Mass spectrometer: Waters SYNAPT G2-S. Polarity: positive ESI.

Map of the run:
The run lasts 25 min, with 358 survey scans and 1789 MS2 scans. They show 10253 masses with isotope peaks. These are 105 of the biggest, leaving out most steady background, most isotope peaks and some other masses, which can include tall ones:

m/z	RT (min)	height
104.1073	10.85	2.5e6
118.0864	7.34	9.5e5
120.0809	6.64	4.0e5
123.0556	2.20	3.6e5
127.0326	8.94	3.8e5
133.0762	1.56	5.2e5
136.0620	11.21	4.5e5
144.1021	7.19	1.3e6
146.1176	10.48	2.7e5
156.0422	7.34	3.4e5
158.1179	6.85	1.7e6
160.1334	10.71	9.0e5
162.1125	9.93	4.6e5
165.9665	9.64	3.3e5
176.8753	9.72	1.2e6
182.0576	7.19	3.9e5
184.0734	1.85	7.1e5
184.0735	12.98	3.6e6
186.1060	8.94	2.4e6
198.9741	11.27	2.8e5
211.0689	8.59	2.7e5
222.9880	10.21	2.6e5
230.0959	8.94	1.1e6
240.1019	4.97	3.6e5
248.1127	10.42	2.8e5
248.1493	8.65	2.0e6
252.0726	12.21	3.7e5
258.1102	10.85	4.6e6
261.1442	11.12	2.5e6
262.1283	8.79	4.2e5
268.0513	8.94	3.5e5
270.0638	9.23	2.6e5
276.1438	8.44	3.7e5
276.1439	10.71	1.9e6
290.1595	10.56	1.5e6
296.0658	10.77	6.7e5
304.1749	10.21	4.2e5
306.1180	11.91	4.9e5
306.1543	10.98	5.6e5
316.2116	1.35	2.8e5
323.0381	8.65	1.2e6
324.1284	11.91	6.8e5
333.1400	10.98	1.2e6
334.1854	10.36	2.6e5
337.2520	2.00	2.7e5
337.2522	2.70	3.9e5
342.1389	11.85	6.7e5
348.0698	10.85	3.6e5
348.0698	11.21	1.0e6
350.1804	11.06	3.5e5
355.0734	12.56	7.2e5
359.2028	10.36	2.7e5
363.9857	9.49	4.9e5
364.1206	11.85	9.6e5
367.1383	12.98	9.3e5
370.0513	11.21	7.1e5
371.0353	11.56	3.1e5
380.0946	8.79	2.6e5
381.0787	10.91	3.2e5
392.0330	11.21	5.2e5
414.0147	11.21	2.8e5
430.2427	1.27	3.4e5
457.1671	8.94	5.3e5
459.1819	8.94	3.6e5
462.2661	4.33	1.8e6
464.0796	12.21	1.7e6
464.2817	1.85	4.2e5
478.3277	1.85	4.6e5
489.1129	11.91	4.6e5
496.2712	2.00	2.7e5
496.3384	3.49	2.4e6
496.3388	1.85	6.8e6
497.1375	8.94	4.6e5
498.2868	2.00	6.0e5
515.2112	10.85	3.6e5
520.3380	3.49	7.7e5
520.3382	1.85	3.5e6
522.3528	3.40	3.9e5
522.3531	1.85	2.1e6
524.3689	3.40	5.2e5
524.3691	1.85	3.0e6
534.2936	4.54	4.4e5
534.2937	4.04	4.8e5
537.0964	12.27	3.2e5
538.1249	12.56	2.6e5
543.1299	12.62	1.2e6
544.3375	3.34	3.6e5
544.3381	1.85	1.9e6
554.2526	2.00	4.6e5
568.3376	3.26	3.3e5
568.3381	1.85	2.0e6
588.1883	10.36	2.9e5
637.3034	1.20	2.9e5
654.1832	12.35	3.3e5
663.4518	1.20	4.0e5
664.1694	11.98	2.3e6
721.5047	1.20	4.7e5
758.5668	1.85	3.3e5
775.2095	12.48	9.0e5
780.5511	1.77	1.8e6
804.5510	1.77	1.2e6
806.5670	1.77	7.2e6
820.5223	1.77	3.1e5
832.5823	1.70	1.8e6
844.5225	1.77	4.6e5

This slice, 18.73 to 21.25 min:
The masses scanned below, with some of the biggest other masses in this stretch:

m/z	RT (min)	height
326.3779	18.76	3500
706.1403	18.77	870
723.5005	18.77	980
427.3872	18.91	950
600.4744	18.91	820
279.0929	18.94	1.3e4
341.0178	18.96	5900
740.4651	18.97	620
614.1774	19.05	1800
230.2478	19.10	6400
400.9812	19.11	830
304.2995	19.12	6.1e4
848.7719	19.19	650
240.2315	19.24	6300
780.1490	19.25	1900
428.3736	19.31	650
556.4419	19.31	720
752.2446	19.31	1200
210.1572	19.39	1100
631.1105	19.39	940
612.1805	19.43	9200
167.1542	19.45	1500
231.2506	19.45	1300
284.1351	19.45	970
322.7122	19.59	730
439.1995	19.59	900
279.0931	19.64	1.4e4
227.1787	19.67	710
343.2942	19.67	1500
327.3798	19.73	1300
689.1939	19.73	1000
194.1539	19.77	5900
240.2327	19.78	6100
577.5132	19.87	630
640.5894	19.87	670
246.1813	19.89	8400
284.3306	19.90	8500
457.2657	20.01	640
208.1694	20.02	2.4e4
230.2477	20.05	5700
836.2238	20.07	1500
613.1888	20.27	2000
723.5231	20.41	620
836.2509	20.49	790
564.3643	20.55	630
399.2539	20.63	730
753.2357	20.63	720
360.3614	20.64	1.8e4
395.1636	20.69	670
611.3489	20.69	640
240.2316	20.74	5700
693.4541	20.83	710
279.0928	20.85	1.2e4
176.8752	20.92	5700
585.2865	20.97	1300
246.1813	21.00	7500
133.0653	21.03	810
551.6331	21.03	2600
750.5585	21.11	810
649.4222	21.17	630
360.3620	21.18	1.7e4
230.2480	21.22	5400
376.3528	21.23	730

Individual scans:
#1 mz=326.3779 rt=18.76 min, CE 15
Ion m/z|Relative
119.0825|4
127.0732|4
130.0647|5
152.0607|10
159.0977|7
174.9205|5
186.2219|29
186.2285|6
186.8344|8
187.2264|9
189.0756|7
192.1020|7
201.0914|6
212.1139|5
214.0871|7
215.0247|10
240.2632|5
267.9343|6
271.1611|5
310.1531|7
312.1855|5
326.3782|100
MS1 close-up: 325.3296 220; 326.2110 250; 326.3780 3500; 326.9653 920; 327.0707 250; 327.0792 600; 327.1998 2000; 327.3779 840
Best ion formula, uncertain: C22H48N+. The spectrum may be mixed.

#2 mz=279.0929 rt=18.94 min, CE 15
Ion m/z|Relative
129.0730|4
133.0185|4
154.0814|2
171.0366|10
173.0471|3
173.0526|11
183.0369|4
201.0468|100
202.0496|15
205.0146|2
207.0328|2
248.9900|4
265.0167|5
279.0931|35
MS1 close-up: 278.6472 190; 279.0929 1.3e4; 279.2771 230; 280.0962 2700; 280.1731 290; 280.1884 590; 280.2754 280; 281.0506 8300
[M+H]+ of C18H15OP; best candidate, uncertain: Triphenylphosphine oxide, O=P(c1ccccc1)(c1ccccc1)c1ccccc1. This scan alone may not settle the call. (p = 0.58).
Structure candidates for C18H15OP [M+H]+, most likely first: 0.58 Triphenylphosphine oxide, O=P(c1ccccc1)(c1ccccc1)c1ccccc1; 0.04 2-diphenylphosphanylphenol, Oc1ccccc1P(c1ccccc1)c1ccccc1; 0.38 something else
Annotated peaks: 201.0468 C12H10OP+ (C6H6 lost); 279.0931 precursor

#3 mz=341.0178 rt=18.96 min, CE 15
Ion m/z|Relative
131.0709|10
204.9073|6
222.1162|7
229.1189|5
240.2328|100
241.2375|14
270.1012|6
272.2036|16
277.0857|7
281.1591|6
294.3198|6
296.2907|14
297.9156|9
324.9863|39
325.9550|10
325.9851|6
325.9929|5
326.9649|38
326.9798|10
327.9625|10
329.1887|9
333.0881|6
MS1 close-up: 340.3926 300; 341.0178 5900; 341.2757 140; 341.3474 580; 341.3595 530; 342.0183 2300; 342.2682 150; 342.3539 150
Small ions: 131.0709 C6H11O3+. No formula scored well. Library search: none.

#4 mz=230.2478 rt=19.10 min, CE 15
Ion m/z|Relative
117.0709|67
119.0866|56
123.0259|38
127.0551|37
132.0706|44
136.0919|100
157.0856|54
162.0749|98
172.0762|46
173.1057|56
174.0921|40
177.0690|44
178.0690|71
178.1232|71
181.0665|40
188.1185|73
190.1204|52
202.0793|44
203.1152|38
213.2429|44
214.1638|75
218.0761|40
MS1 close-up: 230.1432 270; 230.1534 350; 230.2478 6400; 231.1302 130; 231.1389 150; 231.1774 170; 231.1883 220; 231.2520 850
Best ion formula, uncertain: C14H32NO+. This scan alone may not settle the call. Some main peaks are unassigned, so the spectrum may be mixed.

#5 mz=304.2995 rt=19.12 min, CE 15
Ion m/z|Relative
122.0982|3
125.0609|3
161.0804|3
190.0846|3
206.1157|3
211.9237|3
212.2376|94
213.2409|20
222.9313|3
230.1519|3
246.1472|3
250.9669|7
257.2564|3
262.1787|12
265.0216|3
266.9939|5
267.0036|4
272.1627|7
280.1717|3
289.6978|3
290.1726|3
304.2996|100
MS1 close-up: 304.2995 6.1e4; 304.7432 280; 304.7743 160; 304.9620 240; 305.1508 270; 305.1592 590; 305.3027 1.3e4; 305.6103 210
[M]+ of C21H38N; a weak lead is Benzododecinium, CCCCCCCCCCCC[N+](C)(C)Cc1ccccc1 or something close to it. This scan alone may not settle the call. (p = 0.63).
Structure candidates for C21H38N [M]+, most likely first: 0.32 Benzododecinium, CCCCCCCCCCCC[N+](C)(C)Cc1ccccc1; 0.68 something else
Annotated peaks: 212.2376 C14H30N+ (C7H8 lost); 304.2996 precursor

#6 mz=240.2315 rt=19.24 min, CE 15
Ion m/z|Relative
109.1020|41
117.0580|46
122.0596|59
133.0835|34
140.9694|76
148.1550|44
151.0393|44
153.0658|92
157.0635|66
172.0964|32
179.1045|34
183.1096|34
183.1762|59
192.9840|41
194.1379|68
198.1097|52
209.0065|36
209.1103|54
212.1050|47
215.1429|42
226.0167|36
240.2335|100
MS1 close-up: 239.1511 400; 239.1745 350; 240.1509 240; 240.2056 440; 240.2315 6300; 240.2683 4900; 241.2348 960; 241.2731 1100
Best ion formula, uncertain: C15H30NO+. Some main peaks are unassigned, so the spectrum may be mixed. The spectrum may be mixed.

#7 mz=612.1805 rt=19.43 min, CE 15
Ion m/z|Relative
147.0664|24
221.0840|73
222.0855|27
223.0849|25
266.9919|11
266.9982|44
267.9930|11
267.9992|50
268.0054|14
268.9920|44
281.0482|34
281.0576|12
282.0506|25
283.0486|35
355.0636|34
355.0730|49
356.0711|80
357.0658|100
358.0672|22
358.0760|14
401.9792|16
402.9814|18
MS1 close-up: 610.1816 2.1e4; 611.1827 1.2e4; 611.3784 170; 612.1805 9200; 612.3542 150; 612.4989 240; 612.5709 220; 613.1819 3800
Formula candidates: C29H30N3O12+, score 0.09. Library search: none.

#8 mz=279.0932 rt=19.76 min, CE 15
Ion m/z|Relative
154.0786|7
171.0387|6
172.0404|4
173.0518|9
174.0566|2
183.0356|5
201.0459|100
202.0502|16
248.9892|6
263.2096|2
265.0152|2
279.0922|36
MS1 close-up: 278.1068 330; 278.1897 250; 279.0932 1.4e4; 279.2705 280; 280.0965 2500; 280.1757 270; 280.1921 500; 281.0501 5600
[M+H]+ of C18H15OP; best candidate, uncertain: Triphenylphosphine oxide, O=P(c1ccccc1)(c1ccccc1)c1ccccc1. (p = 0.69). Class: Benzene and substituted derivatives. This scan alone may not settle the call.
Structure candidates for C18H15OP [M+H]+, most likely first: 0.69 Triphenylphosphine oxide, O=P(c1ccccc1)(c1ccccc1)c1ccccc1; 0.31 something else
Annotated peaks: 201.0459 C12H10OP+ (C6H6 lost); 279.0922 precursor

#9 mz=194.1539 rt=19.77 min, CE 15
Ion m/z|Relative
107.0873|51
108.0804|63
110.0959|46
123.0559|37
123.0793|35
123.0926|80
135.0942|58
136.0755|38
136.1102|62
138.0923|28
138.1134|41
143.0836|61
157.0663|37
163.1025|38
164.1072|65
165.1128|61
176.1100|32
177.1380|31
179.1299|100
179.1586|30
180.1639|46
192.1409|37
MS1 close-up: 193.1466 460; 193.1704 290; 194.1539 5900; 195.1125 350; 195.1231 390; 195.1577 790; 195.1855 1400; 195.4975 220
Best ion formula, uncertain: C12H20NO+. Some main peaks are unassigned, so the spectrum may be mixed.

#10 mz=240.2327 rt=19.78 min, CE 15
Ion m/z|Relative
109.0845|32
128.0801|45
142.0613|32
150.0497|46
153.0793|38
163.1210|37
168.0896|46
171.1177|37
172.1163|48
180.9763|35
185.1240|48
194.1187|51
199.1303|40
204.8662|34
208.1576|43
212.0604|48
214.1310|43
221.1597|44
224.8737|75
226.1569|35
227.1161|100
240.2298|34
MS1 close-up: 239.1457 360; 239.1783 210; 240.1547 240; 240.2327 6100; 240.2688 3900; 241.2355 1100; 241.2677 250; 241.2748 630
No formula scored well. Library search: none. The spectrum may be mixed.

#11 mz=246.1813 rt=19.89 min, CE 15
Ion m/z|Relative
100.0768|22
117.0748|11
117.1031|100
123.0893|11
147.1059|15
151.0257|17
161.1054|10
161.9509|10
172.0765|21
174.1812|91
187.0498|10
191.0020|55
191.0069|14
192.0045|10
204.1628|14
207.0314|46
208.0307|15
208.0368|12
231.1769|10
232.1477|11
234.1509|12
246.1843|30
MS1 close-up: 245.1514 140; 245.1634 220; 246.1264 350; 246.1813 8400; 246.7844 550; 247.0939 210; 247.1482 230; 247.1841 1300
Small ions: 117.1031 C5H13N2O+. No formula scored well. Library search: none.

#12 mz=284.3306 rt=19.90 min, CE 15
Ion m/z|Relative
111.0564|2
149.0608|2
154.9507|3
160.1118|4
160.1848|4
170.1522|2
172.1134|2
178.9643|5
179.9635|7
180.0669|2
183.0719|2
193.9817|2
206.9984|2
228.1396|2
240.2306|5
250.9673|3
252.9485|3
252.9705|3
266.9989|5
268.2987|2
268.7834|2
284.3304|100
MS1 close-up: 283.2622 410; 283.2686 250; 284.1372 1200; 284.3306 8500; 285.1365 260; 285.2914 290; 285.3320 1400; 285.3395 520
Best ion formula, uncertain: C19H42N+.

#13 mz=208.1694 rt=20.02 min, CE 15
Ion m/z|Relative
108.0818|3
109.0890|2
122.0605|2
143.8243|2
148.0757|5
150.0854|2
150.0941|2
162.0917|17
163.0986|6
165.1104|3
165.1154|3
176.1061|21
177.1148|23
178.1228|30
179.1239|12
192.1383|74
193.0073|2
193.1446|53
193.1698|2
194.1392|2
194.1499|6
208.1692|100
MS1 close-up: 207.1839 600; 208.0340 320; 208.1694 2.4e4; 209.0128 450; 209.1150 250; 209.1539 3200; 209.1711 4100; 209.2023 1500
Best ion formula, uncertain: C13H22NO+. This ion alone may not settle the call.

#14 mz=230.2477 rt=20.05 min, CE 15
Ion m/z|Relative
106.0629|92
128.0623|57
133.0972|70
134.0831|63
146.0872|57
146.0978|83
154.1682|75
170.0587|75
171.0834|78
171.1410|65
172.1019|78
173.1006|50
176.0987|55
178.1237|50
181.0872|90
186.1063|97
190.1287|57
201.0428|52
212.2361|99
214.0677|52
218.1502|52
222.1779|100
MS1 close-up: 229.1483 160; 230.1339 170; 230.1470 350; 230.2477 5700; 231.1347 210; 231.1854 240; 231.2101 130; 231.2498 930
No formula scored well. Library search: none.

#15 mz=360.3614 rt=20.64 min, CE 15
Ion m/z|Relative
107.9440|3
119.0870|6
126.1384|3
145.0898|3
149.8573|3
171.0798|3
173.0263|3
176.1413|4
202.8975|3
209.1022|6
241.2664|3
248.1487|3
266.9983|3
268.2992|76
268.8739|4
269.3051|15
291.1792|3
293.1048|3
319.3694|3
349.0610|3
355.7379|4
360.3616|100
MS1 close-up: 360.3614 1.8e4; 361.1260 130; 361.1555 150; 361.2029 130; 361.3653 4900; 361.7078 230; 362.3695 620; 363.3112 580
[M]+ of C25H46N; a weak lead is Cetalkonium, CCCCCCCCCCCCCCCC[N+](C)(C)Cc1ccccc1 or something close to it. (p = 0.58).
Annotated peaks: 268.2992 C18H38N+ (C7H8 lost); 360.3616 precursor

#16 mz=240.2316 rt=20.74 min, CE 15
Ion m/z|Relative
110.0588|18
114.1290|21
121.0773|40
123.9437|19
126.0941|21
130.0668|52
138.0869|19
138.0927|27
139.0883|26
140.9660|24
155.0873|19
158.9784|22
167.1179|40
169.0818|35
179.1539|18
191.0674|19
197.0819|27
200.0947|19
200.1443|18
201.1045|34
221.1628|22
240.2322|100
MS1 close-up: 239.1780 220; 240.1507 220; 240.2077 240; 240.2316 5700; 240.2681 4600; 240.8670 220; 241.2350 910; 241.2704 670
Best ion formula, uncertain: C15H30NO+. Some main peaks are unassigned, so the spectrum may be mixed. The spectrum may be mixed.

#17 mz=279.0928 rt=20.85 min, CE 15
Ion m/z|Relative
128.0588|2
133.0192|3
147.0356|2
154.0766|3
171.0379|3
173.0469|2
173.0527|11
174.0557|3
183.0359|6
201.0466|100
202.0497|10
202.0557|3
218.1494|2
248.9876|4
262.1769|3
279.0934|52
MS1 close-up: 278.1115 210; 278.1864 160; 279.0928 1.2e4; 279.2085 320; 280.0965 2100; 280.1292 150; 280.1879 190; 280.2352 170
[M+H]+ of C18H15OP; best candidate, uncertain: Triphenylphosphine oxide, O=P(c1ccccc1)(c1ccccc1)c1ccccc1. (p = 0.69). Class: Benzene and substituted derivatives. This scan alone may not settle the call.
Structure candidates for C18H15OP [M+H]+, most likely first: 0.69 Triphenylphosphine oxide, O=P(c1ccccc1)(c1ccccc1)c1ccccc1; 0.31 something else
Annotated peaks: 201.0466 C12H10OP+ (C6H6 lost); 279.0934 precursor

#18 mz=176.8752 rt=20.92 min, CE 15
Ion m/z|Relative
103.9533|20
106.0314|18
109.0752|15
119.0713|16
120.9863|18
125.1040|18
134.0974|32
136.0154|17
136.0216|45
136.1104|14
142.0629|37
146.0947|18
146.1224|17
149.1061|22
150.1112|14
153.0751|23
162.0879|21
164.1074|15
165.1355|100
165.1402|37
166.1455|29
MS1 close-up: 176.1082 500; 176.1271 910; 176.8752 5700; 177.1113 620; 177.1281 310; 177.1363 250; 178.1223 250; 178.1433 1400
No formula scored well. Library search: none.

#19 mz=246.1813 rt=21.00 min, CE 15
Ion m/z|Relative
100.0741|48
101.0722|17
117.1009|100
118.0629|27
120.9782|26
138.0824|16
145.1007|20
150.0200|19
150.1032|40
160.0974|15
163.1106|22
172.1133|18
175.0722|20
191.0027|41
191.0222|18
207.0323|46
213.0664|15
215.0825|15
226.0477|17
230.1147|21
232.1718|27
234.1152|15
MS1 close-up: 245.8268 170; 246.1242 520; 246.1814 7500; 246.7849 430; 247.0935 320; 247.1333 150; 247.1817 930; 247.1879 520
Small ions: 160.0974 C7H14NO3+. No formula scored well. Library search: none.

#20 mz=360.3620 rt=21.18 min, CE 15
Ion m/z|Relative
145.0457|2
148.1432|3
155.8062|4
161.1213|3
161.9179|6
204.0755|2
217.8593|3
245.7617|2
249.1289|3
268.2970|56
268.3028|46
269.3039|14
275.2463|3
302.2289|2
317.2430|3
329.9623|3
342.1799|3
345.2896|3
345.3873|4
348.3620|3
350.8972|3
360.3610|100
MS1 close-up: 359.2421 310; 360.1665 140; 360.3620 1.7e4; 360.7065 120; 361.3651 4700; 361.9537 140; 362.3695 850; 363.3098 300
Composition C25H46N+; not identified further. This scan alone may not settle the call. Some main peaks are unassigned, so the spectrum may be mixed.

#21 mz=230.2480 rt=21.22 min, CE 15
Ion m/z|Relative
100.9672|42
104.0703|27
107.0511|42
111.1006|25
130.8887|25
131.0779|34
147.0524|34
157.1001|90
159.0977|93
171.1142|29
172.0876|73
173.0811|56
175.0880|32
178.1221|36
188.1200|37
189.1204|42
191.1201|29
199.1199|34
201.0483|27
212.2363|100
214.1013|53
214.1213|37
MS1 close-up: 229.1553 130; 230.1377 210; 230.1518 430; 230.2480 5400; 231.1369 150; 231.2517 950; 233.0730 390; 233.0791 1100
Best ion formula, uncertain: C14H32NO+. This scan alone may not settle the call. Some main peaks are unassigned, so the spectrum may be mixed.

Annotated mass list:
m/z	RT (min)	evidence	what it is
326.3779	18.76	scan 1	tentatively C22H48N+ (the spectrum may be mixed)
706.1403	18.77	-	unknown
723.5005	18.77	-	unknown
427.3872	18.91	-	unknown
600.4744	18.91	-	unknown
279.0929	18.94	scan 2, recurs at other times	tentatively Triphenylphosphine oxide, C18H15OP [M+H]+, usually a lab contaminant (perhaps background, or a peak's tail)
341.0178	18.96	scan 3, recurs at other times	unknown (perhaps background, or a peak's tail)
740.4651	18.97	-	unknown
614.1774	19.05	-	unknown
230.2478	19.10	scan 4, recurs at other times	tentatively C14H32NO+ (the spectrum may be mixed) (perhaps background, or a peak's tail)
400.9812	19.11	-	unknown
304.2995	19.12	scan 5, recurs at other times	tentatively Benzododecinium or an isomer, C21H38N [M]+, usually a lab contaminant (perhaps background, or a peak's tail)
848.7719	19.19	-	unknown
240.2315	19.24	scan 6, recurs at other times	tentatively C15H30NO+ (the spectrum may be mixed) (perhaps background, or a peak's tail)
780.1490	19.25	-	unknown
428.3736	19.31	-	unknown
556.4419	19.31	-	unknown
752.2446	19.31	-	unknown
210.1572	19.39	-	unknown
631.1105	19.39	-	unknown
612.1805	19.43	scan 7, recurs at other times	unknown (perhaps background, or a peak's tail)
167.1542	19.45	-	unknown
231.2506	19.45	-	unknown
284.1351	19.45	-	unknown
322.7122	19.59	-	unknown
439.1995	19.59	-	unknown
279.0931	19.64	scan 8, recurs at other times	tentatively Triphenylphosphine oxide, C18H15OP [M+H]+, usually a lab contaminant (perhaps background, or a peak's tail)
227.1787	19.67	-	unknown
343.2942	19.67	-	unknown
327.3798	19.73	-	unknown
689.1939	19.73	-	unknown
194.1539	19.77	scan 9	tentatively C12H20NO+ (the spectrum may be mixed)
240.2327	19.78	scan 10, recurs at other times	unknown (perhaps background, or a peak's tail)
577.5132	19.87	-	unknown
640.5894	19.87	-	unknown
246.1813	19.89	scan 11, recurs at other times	unknown (perhaps background, or a peak's tail)
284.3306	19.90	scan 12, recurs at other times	tentatively C19H42N+ (perhaps background, or a peak's tail)
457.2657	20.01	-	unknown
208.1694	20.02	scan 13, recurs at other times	tentatively C13H22NO+ (perhaps background, or a peak's tail)
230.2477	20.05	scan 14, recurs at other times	unknown (perhaps background, or a peak's tail)
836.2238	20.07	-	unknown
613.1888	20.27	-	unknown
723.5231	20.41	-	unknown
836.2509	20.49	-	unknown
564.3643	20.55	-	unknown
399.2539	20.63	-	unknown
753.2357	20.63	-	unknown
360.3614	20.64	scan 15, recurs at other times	tentatively Cetalkonium or an isomer, C25H46N [M]+, usually a lab contaminant (perhaps background, or a peak's tail)
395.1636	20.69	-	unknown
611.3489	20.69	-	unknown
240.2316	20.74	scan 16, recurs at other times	tentatively C15H30NO+ (the spectrum may be mixed) (perhaps background, or a peak's tail)
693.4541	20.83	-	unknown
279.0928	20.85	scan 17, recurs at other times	tentatively Triphenylphosphine oxide, C18H15OP [M+H]+, usually a lab contaminant (perhaps background, or a peak's tail)
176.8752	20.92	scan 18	unknown
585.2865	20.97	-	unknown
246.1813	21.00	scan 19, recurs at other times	unknown (perhaps background, or a peak's tail)
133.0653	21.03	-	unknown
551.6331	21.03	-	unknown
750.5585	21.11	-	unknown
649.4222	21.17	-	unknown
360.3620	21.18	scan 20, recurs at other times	probably C25H46N+ (the spectrum may be mixed) (perhaps background, or a peak's tail)
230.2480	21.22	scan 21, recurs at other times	tentatively C14H32NO+ (the spectrum may be mixed) (perhaps background, or a peak's tail)
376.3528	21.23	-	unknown